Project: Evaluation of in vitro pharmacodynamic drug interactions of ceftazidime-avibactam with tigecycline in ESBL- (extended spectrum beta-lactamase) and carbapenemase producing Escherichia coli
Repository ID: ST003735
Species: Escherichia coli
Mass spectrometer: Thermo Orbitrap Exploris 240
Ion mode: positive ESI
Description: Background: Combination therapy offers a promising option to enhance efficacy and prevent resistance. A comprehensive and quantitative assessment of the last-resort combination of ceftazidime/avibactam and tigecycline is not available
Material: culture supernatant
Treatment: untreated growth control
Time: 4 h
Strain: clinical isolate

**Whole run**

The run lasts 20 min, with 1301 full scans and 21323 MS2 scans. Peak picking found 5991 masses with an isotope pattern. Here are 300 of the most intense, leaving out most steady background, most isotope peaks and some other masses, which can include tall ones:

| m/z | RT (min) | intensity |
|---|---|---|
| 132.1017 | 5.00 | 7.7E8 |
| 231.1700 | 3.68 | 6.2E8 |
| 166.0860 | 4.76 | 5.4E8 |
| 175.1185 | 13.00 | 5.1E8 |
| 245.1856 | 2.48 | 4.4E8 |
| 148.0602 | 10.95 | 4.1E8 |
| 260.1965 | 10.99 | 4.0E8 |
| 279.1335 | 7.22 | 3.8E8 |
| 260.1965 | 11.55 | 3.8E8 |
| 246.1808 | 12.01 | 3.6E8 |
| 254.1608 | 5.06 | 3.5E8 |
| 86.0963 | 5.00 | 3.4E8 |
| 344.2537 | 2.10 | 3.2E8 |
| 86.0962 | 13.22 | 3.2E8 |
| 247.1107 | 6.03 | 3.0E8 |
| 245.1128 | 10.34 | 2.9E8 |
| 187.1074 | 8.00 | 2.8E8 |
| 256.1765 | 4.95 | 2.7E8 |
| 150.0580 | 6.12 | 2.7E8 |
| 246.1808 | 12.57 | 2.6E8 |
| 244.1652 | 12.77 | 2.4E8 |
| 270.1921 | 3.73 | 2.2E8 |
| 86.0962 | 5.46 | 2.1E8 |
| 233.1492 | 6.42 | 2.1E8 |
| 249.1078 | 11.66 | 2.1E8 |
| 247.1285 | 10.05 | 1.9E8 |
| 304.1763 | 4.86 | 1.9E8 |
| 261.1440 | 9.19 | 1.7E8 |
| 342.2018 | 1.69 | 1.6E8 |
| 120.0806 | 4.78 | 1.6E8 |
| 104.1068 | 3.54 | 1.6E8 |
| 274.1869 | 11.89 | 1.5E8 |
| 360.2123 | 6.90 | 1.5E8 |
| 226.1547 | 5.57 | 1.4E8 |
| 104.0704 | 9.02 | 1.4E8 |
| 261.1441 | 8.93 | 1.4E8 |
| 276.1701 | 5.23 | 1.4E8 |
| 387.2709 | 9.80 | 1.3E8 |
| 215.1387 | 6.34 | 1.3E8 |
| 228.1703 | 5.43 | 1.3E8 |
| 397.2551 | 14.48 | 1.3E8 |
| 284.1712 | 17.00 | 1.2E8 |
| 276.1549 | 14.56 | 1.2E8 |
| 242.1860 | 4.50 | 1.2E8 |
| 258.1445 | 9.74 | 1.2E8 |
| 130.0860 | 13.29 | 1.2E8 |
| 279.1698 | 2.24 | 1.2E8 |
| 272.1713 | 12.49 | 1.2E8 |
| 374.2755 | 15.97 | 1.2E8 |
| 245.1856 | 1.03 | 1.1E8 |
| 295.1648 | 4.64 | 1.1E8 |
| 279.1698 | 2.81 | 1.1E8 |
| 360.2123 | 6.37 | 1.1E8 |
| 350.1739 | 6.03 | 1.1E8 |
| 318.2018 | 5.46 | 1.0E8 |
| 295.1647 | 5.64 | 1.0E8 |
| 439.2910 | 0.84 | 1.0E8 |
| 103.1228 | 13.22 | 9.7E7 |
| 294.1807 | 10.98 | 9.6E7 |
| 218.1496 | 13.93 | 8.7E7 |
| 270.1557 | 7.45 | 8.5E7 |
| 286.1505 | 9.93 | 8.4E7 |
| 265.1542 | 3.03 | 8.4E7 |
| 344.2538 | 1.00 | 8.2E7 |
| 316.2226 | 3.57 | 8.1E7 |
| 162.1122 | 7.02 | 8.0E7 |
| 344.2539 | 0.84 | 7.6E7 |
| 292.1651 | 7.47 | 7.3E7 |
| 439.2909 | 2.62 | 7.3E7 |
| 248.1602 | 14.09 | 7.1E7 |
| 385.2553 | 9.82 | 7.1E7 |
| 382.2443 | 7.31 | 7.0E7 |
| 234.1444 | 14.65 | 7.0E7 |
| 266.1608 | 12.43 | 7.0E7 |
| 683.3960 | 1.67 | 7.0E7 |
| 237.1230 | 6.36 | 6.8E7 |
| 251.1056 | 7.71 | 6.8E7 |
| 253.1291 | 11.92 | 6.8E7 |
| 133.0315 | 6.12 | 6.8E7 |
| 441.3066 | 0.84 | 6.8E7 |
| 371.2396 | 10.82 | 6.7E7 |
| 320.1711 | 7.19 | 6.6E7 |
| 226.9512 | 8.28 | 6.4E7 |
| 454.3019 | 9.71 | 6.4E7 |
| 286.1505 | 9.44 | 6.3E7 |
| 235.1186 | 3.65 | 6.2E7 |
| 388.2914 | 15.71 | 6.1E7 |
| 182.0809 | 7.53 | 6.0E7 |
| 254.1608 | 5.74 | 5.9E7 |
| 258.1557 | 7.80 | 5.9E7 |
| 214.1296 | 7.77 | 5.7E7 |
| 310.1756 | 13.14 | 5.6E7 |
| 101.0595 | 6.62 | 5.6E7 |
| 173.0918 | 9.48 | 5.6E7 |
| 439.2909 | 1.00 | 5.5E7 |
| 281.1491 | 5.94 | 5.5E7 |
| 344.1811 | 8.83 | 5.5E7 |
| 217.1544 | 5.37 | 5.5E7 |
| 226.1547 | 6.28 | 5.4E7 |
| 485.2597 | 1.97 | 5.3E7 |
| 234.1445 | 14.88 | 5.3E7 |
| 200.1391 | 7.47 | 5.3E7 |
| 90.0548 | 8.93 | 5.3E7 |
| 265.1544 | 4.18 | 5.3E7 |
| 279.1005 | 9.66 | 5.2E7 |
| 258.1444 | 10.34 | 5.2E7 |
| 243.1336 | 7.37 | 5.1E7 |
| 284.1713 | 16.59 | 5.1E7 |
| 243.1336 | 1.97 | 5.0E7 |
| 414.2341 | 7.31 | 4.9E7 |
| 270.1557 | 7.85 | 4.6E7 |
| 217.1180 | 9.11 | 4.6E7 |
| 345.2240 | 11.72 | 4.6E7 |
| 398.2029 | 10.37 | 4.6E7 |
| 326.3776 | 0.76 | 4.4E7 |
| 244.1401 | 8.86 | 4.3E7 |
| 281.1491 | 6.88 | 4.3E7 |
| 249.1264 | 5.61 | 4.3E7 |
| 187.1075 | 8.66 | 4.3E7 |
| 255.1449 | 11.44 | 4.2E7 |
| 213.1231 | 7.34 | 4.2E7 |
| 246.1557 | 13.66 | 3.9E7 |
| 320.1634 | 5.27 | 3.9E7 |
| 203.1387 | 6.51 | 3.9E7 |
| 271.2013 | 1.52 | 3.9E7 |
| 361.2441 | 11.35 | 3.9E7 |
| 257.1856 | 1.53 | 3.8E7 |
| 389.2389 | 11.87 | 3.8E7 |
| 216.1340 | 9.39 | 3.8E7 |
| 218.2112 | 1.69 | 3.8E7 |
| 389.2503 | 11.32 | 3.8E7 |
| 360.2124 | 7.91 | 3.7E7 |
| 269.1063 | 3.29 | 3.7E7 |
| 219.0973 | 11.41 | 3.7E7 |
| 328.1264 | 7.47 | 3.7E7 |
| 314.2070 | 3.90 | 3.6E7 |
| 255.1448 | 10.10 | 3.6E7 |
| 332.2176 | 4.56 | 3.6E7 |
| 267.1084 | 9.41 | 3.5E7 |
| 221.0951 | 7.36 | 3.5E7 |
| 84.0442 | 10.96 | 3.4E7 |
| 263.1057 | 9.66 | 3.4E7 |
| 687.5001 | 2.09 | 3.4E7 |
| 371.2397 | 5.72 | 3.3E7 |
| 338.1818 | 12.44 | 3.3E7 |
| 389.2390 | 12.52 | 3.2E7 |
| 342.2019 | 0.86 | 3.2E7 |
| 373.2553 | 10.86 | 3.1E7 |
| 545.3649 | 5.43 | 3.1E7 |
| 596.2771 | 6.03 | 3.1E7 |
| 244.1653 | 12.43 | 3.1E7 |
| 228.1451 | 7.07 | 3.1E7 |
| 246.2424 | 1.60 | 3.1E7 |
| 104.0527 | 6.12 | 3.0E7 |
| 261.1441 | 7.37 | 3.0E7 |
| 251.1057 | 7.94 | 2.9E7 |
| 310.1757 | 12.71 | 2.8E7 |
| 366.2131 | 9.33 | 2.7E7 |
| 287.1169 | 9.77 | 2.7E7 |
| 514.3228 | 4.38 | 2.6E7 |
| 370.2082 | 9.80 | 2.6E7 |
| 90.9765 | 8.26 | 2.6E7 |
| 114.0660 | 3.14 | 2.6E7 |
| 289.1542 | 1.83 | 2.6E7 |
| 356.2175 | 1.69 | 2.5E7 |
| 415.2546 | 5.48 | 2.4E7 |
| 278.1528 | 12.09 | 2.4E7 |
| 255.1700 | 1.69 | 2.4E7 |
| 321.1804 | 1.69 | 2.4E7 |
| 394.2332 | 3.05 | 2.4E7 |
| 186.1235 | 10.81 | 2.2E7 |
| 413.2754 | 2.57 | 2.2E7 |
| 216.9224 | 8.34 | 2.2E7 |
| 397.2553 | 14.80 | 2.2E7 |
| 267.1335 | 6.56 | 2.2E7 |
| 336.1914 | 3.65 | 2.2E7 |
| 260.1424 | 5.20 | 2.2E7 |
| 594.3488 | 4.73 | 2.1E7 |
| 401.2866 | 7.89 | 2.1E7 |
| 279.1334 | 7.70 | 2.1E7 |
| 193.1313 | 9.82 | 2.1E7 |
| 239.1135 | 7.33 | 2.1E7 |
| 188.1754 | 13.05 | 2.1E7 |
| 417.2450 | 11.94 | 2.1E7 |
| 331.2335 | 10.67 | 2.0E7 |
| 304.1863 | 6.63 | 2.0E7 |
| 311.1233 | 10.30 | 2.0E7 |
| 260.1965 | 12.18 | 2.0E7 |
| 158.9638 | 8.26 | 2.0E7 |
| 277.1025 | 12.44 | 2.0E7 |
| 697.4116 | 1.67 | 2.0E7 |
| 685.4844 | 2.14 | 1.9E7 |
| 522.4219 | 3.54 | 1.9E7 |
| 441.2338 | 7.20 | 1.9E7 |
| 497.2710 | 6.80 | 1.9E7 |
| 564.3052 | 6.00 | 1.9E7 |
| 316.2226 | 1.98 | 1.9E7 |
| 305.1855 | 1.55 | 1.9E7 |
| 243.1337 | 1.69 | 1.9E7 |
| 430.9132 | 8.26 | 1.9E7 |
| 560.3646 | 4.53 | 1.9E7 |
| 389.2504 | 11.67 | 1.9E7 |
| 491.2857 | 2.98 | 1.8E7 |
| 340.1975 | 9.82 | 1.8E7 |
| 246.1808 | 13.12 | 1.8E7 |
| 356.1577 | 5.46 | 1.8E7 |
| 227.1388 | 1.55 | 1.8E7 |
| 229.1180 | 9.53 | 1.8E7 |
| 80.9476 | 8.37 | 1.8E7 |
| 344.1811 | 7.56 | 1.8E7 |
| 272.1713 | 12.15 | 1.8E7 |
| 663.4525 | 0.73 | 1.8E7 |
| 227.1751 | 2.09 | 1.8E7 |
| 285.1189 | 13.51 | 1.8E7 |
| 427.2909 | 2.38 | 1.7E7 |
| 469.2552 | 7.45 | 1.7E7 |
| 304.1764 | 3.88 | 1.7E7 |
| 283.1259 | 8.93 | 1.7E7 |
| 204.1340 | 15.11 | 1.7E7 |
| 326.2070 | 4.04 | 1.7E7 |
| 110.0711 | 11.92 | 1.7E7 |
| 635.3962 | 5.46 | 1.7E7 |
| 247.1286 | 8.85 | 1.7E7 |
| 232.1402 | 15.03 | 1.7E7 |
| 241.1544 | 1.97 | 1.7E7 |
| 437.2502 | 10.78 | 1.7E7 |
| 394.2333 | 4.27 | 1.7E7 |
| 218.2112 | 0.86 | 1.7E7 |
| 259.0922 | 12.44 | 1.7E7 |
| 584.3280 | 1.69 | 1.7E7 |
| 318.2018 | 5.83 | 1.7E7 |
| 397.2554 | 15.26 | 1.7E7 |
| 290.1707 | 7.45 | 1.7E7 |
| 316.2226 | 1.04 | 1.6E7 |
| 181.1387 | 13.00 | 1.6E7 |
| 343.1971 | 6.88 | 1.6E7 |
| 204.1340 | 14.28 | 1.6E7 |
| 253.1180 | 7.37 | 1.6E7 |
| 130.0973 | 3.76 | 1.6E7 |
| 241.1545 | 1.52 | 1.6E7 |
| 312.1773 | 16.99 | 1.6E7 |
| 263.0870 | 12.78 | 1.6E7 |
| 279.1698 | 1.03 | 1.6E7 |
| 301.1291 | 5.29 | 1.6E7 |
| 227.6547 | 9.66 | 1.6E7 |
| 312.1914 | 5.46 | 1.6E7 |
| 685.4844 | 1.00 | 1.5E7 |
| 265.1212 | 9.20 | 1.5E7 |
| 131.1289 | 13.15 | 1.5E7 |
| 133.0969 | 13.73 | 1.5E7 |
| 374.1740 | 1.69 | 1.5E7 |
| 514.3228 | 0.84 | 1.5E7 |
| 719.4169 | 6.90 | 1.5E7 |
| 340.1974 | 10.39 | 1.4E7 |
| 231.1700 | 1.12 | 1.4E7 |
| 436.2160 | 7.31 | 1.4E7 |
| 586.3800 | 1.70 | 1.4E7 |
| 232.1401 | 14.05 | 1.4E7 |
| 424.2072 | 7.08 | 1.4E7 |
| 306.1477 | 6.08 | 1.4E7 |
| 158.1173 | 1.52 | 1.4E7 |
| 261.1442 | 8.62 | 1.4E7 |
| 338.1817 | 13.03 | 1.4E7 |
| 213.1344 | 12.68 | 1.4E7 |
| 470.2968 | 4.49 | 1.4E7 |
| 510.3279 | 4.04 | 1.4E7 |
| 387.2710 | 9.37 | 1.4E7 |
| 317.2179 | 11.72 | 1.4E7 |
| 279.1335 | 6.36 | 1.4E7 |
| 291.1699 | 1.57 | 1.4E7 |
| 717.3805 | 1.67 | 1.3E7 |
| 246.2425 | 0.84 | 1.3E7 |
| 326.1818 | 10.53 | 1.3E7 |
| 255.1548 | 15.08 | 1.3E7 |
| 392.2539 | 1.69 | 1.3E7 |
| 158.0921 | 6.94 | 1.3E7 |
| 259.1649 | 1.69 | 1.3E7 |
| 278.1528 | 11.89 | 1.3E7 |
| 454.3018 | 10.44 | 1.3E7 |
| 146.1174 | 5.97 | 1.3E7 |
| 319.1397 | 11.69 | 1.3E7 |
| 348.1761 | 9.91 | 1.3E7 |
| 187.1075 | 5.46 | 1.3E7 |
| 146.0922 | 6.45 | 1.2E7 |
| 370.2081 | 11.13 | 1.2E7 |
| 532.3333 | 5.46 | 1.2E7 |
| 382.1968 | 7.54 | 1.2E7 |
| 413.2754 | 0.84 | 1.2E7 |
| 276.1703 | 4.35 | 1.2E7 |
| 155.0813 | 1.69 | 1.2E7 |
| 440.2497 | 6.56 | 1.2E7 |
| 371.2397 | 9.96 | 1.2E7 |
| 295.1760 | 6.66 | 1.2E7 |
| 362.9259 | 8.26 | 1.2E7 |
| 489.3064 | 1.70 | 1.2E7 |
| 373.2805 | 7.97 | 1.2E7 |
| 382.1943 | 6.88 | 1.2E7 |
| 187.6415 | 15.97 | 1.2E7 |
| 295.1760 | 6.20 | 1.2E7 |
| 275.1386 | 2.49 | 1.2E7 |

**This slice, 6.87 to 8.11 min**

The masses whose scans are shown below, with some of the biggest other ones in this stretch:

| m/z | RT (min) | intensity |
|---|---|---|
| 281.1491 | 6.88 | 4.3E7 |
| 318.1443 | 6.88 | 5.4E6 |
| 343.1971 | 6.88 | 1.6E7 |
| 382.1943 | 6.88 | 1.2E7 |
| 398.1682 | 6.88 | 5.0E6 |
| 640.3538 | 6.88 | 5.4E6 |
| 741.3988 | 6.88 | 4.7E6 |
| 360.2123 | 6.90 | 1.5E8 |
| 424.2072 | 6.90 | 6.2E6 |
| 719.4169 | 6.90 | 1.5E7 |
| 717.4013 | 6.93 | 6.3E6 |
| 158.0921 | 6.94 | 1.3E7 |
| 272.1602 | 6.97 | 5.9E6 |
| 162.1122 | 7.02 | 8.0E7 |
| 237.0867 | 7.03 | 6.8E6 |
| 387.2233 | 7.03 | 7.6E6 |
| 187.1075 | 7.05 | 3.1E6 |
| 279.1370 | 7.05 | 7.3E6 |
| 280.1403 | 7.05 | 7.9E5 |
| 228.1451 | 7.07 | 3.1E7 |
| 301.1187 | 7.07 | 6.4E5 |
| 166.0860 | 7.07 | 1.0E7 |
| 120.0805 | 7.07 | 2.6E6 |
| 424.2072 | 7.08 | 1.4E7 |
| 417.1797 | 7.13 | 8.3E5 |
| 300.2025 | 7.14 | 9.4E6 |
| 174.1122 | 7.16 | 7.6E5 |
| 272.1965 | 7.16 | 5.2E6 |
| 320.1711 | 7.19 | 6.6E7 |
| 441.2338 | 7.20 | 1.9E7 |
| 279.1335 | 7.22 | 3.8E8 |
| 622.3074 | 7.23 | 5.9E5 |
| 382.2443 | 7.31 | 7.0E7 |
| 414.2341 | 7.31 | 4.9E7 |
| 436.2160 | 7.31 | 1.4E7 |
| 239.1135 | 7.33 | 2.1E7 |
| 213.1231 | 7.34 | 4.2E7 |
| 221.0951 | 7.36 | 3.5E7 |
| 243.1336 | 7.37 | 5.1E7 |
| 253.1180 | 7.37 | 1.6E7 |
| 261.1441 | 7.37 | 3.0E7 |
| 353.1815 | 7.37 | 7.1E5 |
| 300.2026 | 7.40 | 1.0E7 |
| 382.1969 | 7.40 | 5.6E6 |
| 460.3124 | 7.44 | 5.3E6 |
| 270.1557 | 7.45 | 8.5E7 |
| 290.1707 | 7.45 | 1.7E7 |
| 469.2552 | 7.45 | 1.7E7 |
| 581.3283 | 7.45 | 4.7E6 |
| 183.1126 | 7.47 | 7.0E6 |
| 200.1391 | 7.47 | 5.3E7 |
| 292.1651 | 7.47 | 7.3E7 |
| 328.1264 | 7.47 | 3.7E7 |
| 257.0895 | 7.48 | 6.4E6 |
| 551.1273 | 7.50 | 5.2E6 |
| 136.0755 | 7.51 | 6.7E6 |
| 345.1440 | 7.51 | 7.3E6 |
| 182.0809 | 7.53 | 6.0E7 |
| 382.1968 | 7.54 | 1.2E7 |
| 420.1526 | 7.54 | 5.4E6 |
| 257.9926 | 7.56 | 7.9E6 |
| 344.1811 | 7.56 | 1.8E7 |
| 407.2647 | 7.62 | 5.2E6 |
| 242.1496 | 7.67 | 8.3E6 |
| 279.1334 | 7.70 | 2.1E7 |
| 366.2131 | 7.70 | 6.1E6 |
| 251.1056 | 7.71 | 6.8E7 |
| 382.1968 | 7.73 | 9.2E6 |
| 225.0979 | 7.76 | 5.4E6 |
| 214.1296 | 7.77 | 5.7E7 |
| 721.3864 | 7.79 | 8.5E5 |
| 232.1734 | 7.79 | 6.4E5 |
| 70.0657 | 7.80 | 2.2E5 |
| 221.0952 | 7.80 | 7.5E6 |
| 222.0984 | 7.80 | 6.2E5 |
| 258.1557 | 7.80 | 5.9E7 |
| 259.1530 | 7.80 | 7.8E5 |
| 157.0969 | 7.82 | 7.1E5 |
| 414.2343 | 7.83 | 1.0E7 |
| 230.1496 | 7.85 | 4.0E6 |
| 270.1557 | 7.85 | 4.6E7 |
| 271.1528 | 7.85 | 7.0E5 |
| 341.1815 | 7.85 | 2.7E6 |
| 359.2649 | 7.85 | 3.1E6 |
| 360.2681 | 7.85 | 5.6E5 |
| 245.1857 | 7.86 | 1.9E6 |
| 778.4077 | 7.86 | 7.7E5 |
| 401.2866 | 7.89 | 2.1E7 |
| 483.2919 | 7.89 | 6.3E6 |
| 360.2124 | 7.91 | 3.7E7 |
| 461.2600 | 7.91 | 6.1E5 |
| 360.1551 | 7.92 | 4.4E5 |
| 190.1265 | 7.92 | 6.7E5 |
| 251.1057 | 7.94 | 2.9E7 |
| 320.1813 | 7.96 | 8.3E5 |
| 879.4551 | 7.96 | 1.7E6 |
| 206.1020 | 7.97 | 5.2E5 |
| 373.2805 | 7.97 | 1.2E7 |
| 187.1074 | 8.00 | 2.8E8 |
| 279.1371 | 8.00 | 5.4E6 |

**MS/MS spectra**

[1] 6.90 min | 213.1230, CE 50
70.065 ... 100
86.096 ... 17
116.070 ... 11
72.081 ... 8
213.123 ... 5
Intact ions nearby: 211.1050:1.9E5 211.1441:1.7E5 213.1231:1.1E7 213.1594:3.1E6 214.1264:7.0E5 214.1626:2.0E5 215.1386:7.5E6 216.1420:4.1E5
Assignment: Composition C10H17N2O3+; not identified further.
Assigned peaks: 213.123 precursor | 116.070 C5H10NO2+ (C5H7NO lost) | 86.096 C5H12N+ | 72.081 C4H10N+ | 70.065 C4H8N+

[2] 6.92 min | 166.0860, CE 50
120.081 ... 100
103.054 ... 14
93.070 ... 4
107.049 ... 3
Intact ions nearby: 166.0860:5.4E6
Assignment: Phenylalanine, C9H11NO2, [M+H]+, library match (level 2). SMILES NC(Cc1ccccc1)C(=O)O.
Assigned peaks: 120.081 C8H10N+ (CH2O2 lost) | 107.049 C7H7O+ (C2H5NO lost) | 103.054 C8H7+ (CH5NO2 lost) | 93.070 C7H9+ (C2H3NO2 lost)

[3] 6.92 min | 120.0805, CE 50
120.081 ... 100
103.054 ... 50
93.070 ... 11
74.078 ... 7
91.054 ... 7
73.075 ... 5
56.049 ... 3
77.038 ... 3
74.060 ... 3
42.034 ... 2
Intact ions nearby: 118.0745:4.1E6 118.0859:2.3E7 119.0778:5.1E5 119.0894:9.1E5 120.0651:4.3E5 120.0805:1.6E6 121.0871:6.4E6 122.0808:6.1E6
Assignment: Composition C8H10N+; not identified further. May be an in-source fragment.
Assigned peaks: 120.081 precursor | 103.054 C8H7+ (NH3 lost) | 93.070 C7H9+ (HCN lost) | 91.054 C7H7+ (CH3N lost) | 77.038 C6H5+ (C2H5N lost) | 56.049 C3H6N+ (C5H4 lost)

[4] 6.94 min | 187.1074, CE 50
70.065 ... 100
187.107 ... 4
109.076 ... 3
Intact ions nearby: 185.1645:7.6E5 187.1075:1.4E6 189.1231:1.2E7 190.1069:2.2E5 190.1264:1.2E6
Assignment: Composition C8H15N2O3+; not identified further. May be an in-source fragment.
Assigned peaks: 187.107 precursor | 70.065 C4H8N+

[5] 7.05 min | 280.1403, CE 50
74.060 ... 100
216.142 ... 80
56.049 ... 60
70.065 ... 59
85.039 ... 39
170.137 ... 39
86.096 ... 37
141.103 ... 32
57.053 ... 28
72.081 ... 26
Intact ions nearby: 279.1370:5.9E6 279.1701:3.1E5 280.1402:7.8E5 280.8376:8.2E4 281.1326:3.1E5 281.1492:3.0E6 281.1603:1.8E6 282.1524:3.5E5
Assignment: Composition C12H18N5O3+; not identified further. This ion alone may not settle the call.
Assigned peaks: 141.103 C7H13N2O+ | 86.096 C5H12N+ | 85.039 C3H5N2O+ | 74.060 C3H8NO+ | 72.081 C4H10N+ | 70.065 C4H8N+ | 56.049 C3H6N+

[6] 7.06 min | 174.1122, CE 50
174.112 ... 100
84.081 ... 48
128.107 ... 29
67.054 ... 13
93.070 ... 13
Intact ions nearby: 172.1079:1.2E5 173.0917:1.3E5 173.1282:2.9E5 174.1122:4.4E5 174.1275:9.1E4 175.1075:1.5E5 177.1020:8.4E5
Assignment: Ion C8H16NO3+, likely [M+H]+ of C8H15NO3; structure open.
Assigned peaks: 174.112 precursor | 128.107 C7H14NO+ (CH2O2 lost) | 93.070 C7H9+ | 84.081 C5H10N+ (C3H6O3 lost) | 67.054 C5H7+
Chance of each structure for C8H15NO3 [M+H]+: 7% 2-amino-8-oxooctanoic acid, NC(CCCCCC=O)C(=O)O | 5% O=C(O)C(O)CC1CCCCN1 (in silico) | 88% not listed

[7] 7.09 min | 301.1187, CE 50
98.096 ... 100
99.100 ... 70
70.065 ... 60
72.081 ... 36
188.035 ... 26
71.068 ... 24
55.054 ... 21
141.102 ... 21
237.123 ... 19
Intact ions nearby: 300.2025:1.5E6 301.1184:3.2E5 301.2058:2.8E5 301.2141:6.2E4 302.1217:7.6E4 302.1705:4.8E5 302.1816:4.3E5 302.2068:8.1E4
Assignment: Ion C11H22N2NaO4S+, likely [M+Na]+ of C11H22N2O4S; structure open. Class: Carboxylic acids and derivatives. This ion alone may not settle the call.
Assigned peaks: 188.035 C5H11NNaO3S+ | 141.102 C7H13N2O+ | 98.096 C6H12N+ | 72.081 C4H10N+ | 70.065 C4H8N+ | 55.054 C4H7+

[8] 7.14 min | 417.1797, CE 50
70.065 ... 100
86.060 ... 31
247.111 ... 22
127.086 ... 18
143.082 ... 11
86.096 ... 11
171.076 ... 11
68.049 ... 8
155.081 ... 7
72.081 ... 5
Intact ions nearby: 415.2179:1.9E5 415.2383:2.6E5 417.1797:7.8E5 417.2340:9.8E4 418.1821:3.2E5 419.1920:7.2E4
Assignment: Ion C17H29N4O6S+, likely [M+H]+ of C17H28N4O6S; structure open.
Assigned peaks: 247.111 C10H19N2O3S+ | 171.076 C7H11N2O3+ | 155.081 C7H11N2O2+ | 143.082 C6H11N2O2+ | 127.086 C6H11N2O+ | 86.096 C5H12N+ | 86.060 C4H8NO+ | 72.081 C4H10N+ | 70.065 C4H8N+ | 68.049 C4H6N+
Chance of each structure for C17H28N4O6S [M+H]+: 11% CSCCC(NC(=O)C1CCCN1C(=O)CNC(=O)C1CC(O)CN1)C(=O)O (in silico) | 4% CSCCC(NC(=O)C1CCCN1C(=O)C1CC(O)CN1C(=O)CN)C(=O)O (in silico) | 85% not listed

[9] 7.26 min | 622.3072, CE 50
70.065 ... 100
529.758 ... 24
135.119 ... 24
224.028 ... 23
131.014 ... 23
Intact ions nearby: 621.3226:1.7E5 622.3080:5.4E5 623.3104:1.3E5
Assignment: Low-mass fragments fit 70.065 C4H8N+. Candidate ion formulas, none certain: C36H43F3N3OS+, score 0.16. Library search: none.

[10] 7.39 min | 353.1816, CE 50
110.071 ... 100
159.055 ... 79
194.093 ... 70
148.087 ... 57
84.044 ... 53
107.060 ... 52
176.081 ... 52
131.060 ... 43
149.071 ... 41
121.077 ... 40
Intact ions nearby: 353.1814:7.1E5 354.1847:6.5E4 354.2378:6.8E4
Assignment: Ion C16H25N4O5+, likely [M+H]+ of C16H24N4O5; structure open. Class: Carboxylic acids and derivatives.
Assigned peaks: 194.093 C11H14O3+• | 176.081 C9H10N3O+ | 159.055 C9H7N2O+ | 149.071 C8H9N2O+ | 148.087 C8H10N3+ | 131.060 C8H7N2+ | 121.077 C7H9N2+ | 110.071 C5H8N3+ | 107.060 C6H7N2+ | 84.044 C4H6NO+

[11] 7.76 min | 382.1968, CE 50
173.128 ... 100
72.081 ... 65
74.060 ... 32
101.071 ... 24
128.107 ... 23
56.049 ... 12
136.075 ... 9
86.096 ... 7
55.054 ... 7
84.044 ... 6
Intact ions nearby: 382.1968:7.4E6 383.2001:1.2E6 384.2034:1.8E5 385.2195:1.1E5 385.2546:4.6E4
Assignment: Ion C18H28N3O6+, likely [M+H]+ of C18H27N3O6; structure open.
Assigned peaks: 173.128 C8H17N2O2+ | 136.075 C8H10NO+ | 128.107 C7H14NO+ | 101.071 C4H9N2O+ | 86.096 C5H12N+ | 84.044 C4H6NO+ | 74.060 C3H8NO+ | 72.081 C4H10N+ | 56.049 C3H6N+ | 55.054 C4H7+
Chance of each structure for C18H27N3O6 [M+H]+: 50% Thr-Val-Tyr, CC(C)C(NC(=O)C(N)C(C)O)C(=O)NC(Cc1ccc(O)cc1)C(=O)O | 4% Val-Thr-Tyr, CC(C)C(N)C(=O)NC(C(=O)NC(Cc1ccc(O)cc1)C(=O)O)C(C)O | 46% not listed

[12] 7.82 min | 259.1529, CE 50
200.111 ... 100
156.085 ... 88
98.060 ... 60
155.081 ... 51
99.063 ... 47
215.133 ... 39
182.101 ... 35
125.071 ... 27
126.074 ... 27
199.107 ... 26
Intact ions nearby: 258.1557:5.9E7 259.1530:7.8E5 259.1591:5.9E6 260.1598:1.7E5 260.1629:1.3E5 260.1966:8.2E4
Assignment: Low-mass fragments fit 125.071 C6H9N2O+, 98.060 C5H8NO+. No confident formula. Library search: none. The spectrum may be mixed.

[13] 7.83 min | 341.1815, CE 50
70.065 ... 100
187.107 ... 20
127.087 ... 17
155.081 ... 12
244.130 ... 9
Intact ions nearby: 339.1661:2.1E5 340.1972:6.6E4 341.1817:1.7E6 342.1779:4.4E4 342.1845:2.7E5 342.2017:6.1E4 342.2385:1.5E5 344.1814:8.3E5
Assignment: Likely CC(NC(=O)C1CCCN1C(=O)CNC(=O)C1CCCN1)C(=O)O or a close isomer (C15H24N4O5, [M+H]+).
Assigned peaks: 244.130 C10H18N3O4+ (C5H7NO lost) | 187.107 C8H15N2O3+ | 155.081 C7H11N2O2+ | 127.087 C6H11N2O+ | 70.065 C4H8N+

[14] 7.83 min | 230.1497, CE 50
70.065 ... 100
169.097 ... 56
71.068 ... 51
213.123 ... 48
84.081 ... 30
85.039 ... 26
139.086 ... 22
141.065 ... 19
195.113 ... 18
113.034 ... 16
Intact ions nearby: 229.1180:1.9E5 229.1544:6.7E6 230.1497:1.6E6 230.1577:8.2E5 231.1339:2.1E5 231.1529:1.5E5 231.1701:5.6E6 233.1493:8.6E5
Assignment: Tentative composition C10H20N3O3+.
Assigned peaks: 213.123 C10H17N2O3+ (NH3 lost) | 195.113 C10H15N2O2+ (H2O + NH3 lost) | 169.097 C8H13N2O2+ (C2H7NO lost) | 141.065 C6H9N2O2+ (C4H11NO lost) | 139.086 C7H11N2O+ (C3H9NO2 lost) | 113.034 C4H5N2O2+ | 85.039 C3H5N2O+ | 84.081 C5H10N+ | 70.065 C4H8N+

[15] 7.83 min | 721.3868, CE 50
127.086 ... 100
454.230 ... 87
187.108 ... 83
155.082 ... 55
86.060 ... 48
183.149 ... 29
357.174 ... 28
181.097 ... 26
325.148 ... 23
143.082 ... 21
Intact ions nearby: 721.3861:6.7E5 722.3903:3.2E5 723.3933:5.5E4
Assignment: Ion C33H53N8O10+, likely [M+H]+ of C33H52N8O10; structure open.
Assigned peaks: 454.230 C20H32N5O7+ | 187.108 C8H15N2O3+ | 183.149 C10H19N2O+ | 181.097 C9H13N2O2+ | 155.082 C7H11N2O2+ | 143.082 C6H11N2O2+ | 127.086 C6H11N2O+ | 86.060 C4H8NO+
Chance of each structure for C33H52N8O10 [M+H]+: 12% CC(C)CC(NC(=O)C1CCCN1)C(=O)NCC(=O)N1CCCC1C(=O)N1CC(O)CC1C(=O)NCC(=O)N1CCCC1C(=O)NC(C)C(=O)O (in silico) | 3% CCC(C)C(NC(=O)C1CCCN1)C(=O)NCC(=O)N1CCCC1C(=O)N1CC(O)CC1C(=O)NCC(=O)N1CCCC1C(=O)NC(C)C(=O)O (in silico) | 85% not listed

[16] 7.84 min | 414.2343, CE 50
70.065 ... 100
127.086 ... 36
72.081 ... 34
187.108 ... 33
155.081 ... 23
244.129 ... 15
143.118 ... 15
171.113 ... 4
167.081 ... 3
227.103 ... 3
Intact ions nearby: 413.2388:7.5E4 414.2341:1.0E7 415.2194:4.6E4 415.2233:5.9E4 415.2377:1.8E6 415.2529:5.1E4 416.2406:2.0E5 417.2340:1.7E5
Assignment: Tentatively CC(N)C(=O)NC(C(=O)NCC(=O)N1CCCC1C(=O)NC(C)C(=O)O)C(C)C or a related isomer (C18H31N5O6, [M+H]+).
Assigned peaks: 244.129 C10H18N3O4+ | 187.108 C8H15N2O3+ | 171.113 C8H15N2O2+ | 155.081 C7H11N2O2+ | 143.118 C7H15N2O+ | 127.086 C6H11N2O+ | 72.081 C4H10N+ | 70.065 C4H8N+
Chance of each structure for C18H31N5O6 [M+H]+: 39% CC(N)C(=O)NC(C(=O)NCC(=O)N1CCCC1C(=O)NC(C)C(=O)O)C(C)C | 3% CC(NC(=O)C1CCCN1C(=O)CNC(=O)C(C)NC(=O)C(N)C(C)C)C(=O)O (in silico) | 58% not listed

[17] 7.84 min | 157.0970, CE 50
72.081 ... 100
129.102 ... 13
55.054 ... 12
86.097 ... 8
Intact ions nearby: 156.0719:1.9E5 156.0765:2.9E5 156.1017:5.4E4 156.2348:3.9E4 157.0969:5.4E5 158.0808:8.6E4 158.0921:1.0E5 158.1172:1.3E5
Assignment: Ion C7H13N2O2+, likely [M+H]+ of C7H12N2O2; structure open.
Assigned peaks: 129.102 C6H13N2O+ (CO lost) | 86.097 C5H12N+ (C2HNO2 lost) | 72.081 C4H10N+ (C3H3NO2 lost) | 55.054 C4H7+

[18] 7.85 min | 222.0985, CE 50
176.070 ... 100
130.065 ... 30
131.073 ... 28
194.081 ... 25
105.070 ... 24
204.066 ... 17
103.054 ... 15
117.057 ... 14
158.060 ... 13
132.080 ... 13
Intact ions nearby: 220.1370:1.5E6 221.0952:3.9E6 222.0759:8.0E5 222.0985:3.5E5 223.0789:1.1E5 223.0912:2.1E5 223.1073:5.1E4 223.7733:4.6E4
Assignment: Composition C8H17N2O3S+; not identified further. What was isolated is the M+1 isotope of that ion. The spectrum may be mixed.

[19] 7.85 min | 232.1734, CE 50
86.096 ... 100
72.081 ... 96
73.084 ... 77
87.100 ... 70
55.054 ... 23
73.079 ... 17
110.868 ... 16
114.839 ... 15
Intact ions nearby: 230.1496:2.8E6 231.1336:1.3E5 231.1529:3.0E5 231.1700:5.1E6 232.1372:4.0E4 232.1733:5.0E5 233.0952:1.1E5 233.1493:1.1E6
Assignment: Tentatively ValylIsoleucine, CCC(C)C(NC(=O)C(N)C(C)C)C(=O)O or a related isomer (C11H22N2O3, [M+H]+). What was isolated is the M+1 isotope of that ion.

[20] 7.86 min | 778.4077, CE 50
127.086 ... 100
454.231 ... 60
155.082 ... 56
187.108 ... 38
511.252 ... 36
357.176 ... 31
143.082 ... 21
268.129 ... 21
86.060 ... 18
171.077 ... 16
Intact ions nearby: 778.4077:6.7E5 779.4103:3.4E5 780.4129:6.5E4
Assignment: Low-mass fragments fit 171.077 C7H11N2O3+, 155.082 C7H11N2O2+, 143.082 C6H11N2O2+, 127.086 C6H11N2O+, 86.060 C4H8NO+. No confident formula. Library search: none.

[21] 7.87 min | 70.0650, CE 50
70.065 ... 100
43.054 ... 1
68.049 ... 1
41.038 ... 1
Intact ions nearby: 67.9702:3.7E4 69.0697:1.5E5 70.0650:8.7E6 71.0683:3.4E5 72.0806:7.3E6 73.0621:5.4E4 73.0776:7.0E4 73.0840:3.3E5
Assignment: Appears at about the same time as scan 16, which has this ion among its fragments, so it may be a piece broken off in the ion source. Going by this scan only: Composition C4H8N+; not identified further. May be an in-source fragment.
Assigned peaks: 70.065 precursor | 43.054 C3H7+ (HCN lost) | 41.038 C3H5+ (CH3N lost)

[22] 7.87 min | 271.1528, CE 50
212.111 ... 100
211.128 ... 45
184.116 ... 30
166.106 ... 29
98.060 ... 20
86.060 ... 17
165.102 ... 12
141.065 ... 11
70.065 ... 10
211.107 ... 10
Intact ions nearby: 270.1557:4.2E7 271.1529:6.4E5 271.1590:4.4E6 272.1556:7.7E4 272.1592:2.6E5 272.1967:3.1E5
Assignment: Low-mass fragments fit 165.102 C9H13N2O+, 98.060 C5H8NO+, 86.060 C4H8NO+, 70.065 C4H8N+. No confident formula. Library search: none. The spectrum may be mixed.

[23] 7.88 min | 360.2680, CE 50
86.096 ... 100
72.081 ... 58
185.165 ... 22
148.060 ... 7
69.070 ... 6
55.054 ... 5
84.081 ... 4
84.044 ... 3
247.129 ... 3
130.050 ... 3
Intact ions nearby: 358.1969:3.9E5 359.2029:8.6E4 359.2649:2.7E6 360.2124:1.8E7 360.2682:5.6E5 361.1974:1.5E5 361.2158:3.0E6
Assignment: Tentative composition C17H35N4O4+. What was isolated is the M+1 isotope of that ion. The spectrum may be mixed.

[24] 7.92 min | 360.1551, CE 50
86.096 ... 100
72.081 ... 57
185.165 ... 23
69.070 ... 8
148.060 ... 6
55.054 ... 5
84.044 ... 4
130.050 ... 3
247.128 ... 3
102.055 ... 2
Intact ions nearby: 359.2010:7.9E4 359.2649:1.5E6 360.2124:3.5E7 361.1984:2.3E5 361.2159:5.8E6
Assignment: Candidate ion formulas, none certain: C18H22N3O5+, score 0.96. Top candidate: [M+H]+ of C18H21N3O5. Assuming C18H22N3O5+: fragment formulas: 148.060 C5H10NO4+, 86.096 C5H12N+, 72.081 C4H10N+, 69.070 C5H9+, 55.054 C4H7+. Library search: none. The spectrum may be mixed.

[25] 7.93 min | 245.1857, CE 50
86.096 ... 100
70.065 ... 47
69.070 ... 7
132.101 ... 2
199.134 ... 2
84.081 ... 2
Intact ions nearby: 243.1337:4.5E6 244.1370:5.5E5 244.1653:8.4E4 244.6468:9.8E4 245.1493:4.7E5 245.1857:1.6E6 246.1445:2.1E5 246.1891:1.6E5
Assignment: Tentatively H-Leu-Ile-OH, CCC(C)C(NC(=O)C(N)CC(C)C)C(=O)O or a related isomer (C12H24N2O3, [M+H]+).
Assigned peaks: 86.096 C5H12N+ | 70.065 C4H8N+ | 69.070 C5H9+

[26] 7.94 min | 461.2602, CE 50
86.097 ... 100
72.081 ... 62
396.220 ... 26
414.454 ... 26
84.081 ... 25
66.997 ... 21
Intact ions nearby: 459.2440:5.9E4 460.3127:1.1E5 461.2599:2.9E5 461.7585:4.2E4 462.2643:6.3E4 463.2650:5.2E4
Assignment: Ion C20H37N4O8+, likely [M+H]+ of C20H36N4O8; structure open. Class: Polypeptides. This scan alone may not settle the call.
Assigned peaks: 86.097 C5H12N+ | 84.081 C5H10N+ | 72.081 C4H10N+

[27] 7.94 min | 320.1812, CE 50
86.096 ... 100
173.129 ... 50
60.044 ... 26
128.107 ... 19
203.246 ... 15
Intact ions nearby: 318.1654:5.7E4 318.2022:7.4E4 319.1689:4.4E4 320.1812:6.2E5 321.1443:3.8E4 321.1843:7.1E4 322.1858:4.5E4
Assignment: Ion C13H26N3O6+, likely [M+H]+ of C13H25N3O6; structure open.
Assigned peaks: 173.129 C8H17N2O2+ | 128.107 C7H14NO+ | 86.096 C5H12N+ | 60.044 C2H6NO+
Chance of each structure for C13H25N3O6 [M+H]+: 14% Ser-Leu-Thr, CC(C)CC(NC(=O)C(N)CO)C(=O)NC(C(=O)O)C(C)O | 5% Ser-Ile-Thr, CCC(C)C(NC(=O)C(N)CO)C(=O)NC(C(=O)O)C(C)O | 81% not listed

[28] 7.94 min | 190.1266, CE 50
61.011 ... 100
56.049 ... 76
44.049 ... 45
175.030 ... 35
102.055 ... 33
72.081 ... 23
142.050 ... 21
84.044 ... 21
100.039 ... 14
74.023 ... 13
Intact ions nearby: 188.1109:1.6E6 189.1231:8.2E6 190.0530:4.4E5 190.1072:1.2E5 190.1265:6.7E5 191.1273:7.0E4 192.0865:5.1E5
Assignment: Composition C8H17N2O3+; not identified further. What was isolated is the M+1 isotope of that ion.

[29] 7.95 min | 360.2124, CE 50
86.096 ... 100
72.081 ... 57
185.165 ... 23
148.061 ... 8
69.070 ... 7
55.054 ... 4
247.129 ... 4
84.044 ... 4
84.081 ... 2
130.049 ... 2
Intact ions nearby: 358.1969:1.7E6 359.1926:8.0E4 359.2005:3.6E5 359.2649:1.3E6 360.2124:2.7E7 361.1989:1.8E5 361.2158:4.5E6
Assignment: Tentatively Ile-Val-Glu, CCC(C)C(N)C(=O)NC(C(=O)NC(CCC(=O)O)C(=O)O)C(C)C or a related isomer (C16H29N3O6, [M+H]+).
Assigned peaks: 247.129 C10H19N2O5+ | 185.165 C10H21N2O+ | 148.061 C5H10NO4+ | 86.096 C5H12N+ | 72.081 C4H10N+ | 69.070 C5H9+ | 55.054 C4H7+
Chance of each structure for C16H29N3O6 [M+H]+: 30% Ile-Val-Glu, CCC(C)C(N)C(=O)NC(C(=O)NC(CCC(=O)O)C(=O)O)C(C)C | 6% Leu-Val-Glu, CC(C)CC(N)C(=O)NC(C(=O)NC(CCC(=O)O)C(=O)O)C(C)C | 4% Val-Ile-Glu, CCC(C)C(NC(=O)C(N)C(C)C)C(=O)NC(CCC(=O)O)C(=O)O | 60% not listed

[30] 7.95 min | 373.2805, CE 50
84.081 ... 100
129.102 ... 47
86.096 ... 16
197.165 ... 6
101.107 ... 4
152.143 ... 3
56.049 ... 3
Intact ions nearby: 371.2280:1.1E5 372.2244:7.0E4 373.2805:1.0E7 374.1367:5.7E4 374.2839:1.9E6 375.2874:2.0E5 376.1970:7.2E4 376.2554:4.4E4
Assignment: Tentatively Leu-Lys-Leu, CC(C)CC(N)C(=O)NC(CCCCN)C(=O)NC(CC(C)C)C(=O)O or a related isomer (C18H36N4O4, [M+H]+). Class: Polypeptides.
Assigned peaks: 197.165 C11H21N2O+ | 129.102 C6H13N2O+ | 86.096 C5H12N+ | 84.081 C5H10N+

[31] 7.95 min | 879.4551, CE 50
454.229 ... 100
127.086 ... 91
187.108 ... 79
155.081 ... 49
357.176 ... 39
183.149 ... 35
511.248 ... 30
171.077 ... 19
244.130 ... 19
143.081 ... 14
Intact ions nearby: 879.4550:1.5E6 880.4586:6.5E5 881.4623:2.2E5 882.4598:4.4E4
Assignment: Tentative composition C39H63N10O13+.
Assigned peaks: 511.248 C21H39N2O12+ | 187.108 C8H15N2O3+ | 183.149 C10H19N2O+ | 171.077 C7H11N2O3+ | 155.081 C7H11N2O2+ | 143.081 C6H11N2O2+ | 127.086 C6H11N2O+

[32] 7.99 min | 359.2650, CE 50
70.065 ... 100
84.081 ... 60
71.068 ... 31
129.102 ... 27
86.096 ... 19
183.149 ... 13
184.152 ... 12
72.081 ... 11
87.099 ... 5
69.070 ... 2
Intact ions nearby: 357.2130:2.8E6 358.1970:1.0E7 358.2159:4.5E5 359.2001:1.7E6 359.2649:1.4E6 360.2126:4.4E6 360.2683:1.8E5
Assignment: Ion C17H35N4O4+, likely [M+H]+ of C17H34N4O4; structure open.
Assigned peaks: 183.149 C10H19N2O+ | 129.102 C6H13N2O+ | 86.096 C5H12N+ | 84.081 C5H10N+ | 72.081 C4H10N+ | 70.065 C4H8N+

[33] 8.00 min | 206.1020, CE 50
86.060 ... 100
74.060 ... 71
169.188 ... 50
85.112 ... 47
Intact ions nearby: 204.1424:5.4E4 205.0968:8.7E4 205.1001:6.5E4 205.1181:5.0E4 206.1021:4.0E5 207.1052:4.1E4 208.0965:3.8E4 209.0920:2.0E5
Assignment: Composition C8H16NO5+; not identified further.
Assigned peaks: 86.060 C4H8NO+ | 74.060 C3H8NO+
Chance of each structure for C8H15NO5 [M+H]+: 7% CNC1C2OCC(CO)(O2)C(O)C1O | 4% CCC(=O)NC1OCC(O)C1(O)CO (in silico) | 89% not listed

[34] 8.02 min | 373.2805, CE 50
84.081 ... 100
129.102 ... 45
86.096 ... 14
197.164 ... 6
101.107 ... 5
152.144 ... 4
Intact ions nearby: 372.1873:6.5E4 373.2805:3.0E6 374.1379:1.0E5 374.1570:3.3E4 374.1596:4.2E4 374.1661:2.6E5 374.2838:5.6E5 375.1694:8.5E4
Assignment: Tentatively Leu-Lys-Leu, CC(C)CC(N)C(=O)NC(CCCCN)C(=O)NC(CC(C)C)C(=O)O or a related isomer (C18H36N4O4, [M+H]+).
Assigned peaks: 197.164 C11H21N2O+ | 129.102 C6H13N2O+ | 101.107 C5H13N2+ | 86.096 C5H12N+ | 84.081 C5H10N+

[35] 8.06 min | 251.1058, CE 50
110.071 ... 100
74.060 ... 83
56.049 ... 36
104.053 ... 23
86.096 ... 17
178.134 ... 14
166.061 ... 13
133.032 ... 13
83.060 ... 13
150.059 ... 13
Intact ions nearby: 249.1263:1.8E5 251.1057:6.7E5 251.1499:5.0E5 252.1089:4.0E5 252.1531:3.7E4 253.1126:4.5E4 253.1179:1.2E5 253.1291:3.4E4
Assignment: Low-mass fragments fit 110.071 C5H8N3+, 86.096 C5H12N+, 83.060 C4H7N2+, 74.060 C3H8NO+, 56.049 C3H6N+. No confident formula. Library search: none.

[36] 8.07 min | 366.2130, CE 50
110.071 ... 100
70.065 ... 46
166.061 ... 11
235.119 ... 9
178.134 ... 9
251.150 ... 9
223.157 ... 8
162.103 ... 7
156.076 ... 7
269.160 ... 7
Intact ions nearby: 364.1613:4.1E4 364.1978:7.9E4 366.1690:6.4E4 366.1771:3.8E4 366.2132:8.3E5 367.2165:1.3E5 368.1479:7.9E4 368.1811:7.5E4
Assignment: Ion C17H28N5O4+, likely [M+H]+ of C17H27N5O4; structure open.
Assigned peaks: 269.160 C12H21N4O3+ (C5H7NO lost) | 251.150 C12H19N4O2+ | 235.119 C11H15N4O2+ | 178.134 C10H16N3+ | 166.061 C7H8N3O2+ | 162.103 C9H12N3+ | 156.076 C6H10N3O2+ | 110.071 C5H8N3+ | 70.065 C4H8N+
Chance of each structure for C17H27N5O4 [M+H]+: 29% CC(C)CC(NC(=O)C(Cc1cnc[nH]1)NC(=O)C1CCCN1)C(=O)O | 14% CCC(C)C(NC(=O)C(Cc1cnc[nH]1)NC(=O)C1CCCN1)C(=O)O | 57% not listed

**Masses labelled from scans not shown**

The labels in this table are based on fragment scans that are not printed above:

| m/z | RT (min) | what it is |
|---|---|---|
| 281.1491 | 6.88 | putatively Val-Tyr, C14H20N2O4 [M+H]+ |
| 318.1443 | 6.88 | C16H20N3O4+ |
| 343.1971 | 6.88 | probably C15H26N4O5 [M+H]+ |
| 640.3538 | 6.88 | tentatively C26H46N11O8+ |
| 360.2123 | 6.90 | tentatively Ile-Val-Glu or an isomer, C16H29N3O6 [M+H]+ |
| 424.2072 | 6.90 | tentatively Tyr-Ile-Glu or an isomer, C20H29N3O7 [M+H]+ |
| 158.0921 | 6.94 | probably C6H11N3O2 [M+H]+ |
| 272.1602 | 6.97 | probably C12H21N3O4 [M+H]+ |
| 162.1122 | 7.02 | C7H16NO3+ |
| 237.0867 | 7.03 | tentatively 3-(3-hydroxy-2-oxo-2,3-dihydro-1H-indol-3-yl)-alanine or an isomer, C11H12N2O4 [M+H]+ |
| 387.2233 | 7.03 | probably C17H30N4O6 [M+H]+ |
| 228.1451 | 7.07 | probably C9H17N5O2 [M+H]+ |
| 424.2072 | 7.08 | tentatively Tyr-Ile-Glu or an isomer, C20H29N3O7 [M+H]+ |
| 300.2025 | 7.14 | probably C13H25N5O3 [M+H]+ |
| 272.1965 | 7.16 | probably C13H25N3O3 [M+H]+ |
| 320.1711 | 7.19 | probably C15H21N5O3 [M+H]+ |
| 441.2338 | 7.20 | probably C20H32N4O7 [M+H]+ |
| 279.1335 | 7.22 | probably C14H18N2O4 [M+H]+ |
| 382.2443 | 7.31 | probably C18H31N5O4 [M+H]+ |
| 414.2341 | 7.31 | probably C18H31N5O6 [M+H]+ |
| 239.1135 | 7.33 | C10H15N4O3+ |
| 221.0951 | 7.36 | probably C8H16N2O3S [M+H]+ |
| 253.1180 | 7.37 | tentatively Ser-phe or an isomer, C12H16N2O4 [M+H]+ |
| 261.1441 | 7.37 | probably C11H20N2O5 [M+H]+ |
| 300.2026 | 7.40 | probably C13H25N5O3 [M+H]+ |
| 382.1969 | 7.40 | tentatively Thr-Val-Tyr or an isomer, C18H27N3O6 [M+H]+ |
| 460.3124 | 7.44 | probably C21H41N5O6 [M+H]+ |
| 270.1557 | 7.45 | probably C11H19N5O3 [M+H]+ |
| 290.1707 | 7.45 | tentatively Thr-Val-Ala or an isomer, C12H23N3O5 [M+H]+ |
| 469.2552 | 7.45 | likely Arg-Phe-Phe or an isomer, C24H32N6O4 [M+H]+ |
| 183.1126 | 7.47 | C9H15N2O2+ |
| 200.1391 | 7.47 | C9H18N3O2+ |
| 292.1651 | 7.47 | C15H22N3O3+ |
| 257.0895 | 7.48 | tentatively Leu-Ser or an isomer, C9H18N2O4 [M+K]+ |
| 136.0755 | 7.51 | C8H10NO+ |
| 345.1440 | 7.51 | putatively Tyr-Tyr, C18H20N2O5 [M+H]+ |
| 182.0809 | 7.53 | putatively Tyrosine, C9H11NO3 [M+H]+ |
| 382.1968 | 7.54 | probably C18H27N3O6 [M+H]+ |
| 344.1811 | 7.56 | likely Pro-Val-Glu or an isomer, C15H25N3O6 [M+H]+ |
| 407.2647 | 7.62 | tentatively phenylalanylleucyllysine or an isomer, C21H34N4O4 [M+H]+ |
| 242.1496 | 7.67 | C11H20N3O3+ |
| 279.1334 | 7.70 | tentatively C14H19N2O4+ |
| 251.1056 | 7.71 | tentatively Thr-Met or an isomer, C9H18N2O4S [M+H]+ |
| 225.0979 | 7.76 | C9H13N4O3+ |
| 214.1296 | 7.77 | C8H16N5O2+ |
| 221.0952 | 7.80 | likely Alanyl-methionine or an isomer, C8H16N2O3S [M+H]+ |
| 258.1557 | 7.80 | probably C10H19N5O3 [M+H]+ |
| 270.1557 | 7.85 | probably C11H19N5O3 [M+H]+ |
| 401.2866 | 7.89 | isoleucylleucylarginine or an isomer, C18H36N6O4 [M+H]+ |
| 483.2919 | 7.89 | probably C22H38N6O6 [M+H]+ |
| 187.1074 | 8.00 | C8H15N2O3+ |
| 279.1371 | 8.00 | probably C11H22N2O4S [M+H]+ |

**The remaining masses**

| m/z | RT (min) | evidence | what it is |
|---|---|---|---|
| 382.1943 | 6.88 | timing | probably [M+Na]+ of the molecule that gives 360.2123 (tentatively Ile-Val-Glu or an isomer) |
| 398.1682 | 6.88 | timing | probably [M+K]+ of the molecule that gives 360.2123 (tentatively Ile-Val-Glu or an isomer) |
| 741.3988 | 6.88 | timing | probably [2M+Na]+ of the molecule that gives 360.2123 (tentatively Ile-Val-Glu or an isomer) |
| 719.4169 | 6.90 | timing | probably [2M+H]+ of the molecule that gives 360.2123 (tentatively Ile-Val-Glu or an isomer) |
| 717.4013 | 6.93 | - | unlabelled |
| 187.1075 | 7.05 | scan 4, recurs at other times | C8H15N2O3+ (perhaps background, or a peak's tail) |
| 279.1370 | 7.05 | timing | probably [M+H]+ of the molecule that gives 301.1187 (C11H22N2O4S) |
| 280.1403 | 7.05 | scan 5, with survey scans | probably an isotope peak of 279.1370, and not the ion that its scan alone suggests |
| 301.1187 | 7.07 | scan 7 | probably C11H22N2O4S [M+Na]+ |
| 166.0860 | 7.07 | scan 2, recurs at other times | putatively Phenylalanine, C9H11NO2 [M+H]+ (perhaps background, or a peak's tail) |
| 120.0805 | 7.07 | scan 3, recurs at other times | C8H10N+ (perhaps background, or a peak's tail) |
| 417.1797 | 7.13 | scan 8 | probably C17H28N4O6S [M+H]+ |
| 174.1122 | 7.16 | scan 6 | probably C8H15NO3 [M+H]+ |
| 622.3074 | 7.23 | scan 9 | unlabelled |
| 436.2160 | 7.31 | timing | probably [M+Na]+ of the molecule that gives 414.2341 (C18H31N5O6) |
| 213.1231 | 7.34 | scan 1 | C10H17N2O3+ |
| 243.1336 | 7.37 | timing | probably [M+H-H2O]+ of the molecule that gives 261.1441 (C11H20N2O5) |
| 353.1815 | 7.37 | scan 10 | probably C16H24N4O5 [M+H]+ |
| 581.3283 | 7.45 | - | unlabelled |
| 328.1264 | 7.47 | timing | probably [M+K]+ of the molecule that gives 290.1707 (tentatively Thr-Val-Ala or an isomer) |
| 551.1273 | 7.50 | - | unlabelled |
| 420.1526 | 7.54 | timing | probably [M+K]+ of the molecule that gives 382.1968 (C18H27N3O6) |
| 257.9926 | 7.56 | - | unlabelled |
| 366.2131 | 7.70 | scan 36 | probably C17H27N5O4 [M+H]+ |
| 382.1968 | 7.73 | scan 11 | probably C18H27N3O6 [M+H]+ |
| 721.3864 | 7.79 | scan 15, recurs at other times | probably C33H52N8O10 [M+H]+ (perhaps background, or a peak's tail) |
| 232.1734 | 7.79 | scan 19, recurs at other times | perhaps an isotope peak of C11H23N2O3+ (perhaps background, or a peak's tail) |
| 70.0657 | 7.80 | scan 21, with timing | C4H8N+, probably an in-source fragment of the molecule that gives 414.2343 (C18H31N5O6) |
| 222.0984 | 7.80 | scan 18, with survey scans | probably an isotope peak of 221.0952 |
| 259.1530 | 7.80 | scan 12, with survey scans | probably an isotope peak of 258.1557 |
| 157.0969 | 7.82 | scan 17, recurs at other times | probably C7H12N2O2 [M+H]+ (perhaps background, or a peak's tail) |
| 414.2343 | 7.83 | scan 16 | tentatively CC(N)C(=O)NC(C(=O)NCC(=O)N1CCCC1C(=O)NC(C)C(=O)O)C(C)C or an isomer, C18H31N5O6 [M+H]+ |
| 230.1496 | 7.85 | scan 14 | tentatively C10H20N3O3+ |
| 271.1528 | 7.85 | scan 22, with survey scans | probably an isotope peak of 270.1557 |
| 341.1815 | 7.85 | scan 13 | likely CC(NC(=O)C1CCCN1C(=O)CNC(=O)C1CCCN1)C(=O)O or an isomer, C15H24N4O5 [M+H]+ |
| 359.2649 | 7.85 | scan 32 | probably C17H34N4O4 [M+H]+ |
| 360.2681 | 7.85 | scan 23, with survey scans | probably an isotope peak of 359.2649 |
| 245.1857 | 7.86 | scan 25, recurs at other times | tentatively H-Leu-Ile-OH or an isomer, C12H24N2O3 [M+H]+ (perhaps background, or a peak's tail) |
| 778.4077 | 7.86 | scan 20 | unlabelled |
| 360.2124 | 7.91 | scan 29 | tentatively Ile-Val-Glu or an isomer, C16H29N3O6 [M+H]+ |
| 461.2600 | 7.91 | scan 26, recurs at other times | probably C20H36N4O8 [M+H]+ (perhaps background, or a peak's tail) |
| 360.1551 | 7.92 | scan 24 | unlabelled |
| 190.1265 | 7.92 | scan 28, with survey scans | probably an isotope peak of 189.1231 |
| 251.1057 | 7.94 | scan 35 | unlabelled |
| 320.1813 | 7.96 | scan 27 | probably C13H25N3O6 [M+H]+ |
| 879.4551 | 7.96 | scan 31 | tentatively C39H63N10O13+ |
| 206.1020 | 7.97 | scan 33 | C8H16NO5+ |
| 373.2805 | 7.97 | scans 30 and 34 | tentatively Leu-Lys-Leu or an isomer, C18H36N4O4 [M+H]+ |

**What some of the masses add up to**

- At 6.90 min, 5 masses probably come from one molecule, tentatively Ile-Val-Glu or an isomer (C16H29N3O6): 360.2123 [M+H]+, 382.1943 [M+Na]+, 398.1682 [M+K]+, 719.4169 [2M+H]+ and 741.3988 [2M+Na]+.
- At 7.07 min, 2 masses probably come from one molecule, C11H22N2O4S: 301.1187 [M+Na]+ and 279.1370 [M+H]+.
- At 7.31 min, 2 masses probably come from one molecule, C18H31N5O6: 414.2341 [M+H]+ and 436.2160 [M+Na]+.
- At 7.37 min, 2 masses probably come from one molecule, C11H20N2O5: 261.1441 [M+H]+ and 243.1336 [M+H-H2O]+.
- At 7.45 min, 2 masses probably come from one molecule, tentatively Thr-Val-Ala or an isomer (C12H23N3O5): 290.1707 [M+H]+ and 328.1264 [M+K]+.
- At 7.54 min, 2 masses probably come from one molecule, C18H27N3O6: 382.1968 [M+H]+ and 420.1526 [M+K]+.
- At 7.83 min, 2 masses probably come from one molecule, tentatively CC(N)C(=O)NC(C(=O)NCC(=O)N1CCCC1C(=O)NC(C)C(=O)O)C(C)C or an isomer (C18H31N5O6): 414.2343 [M+H]+ and 70.0657 fragment.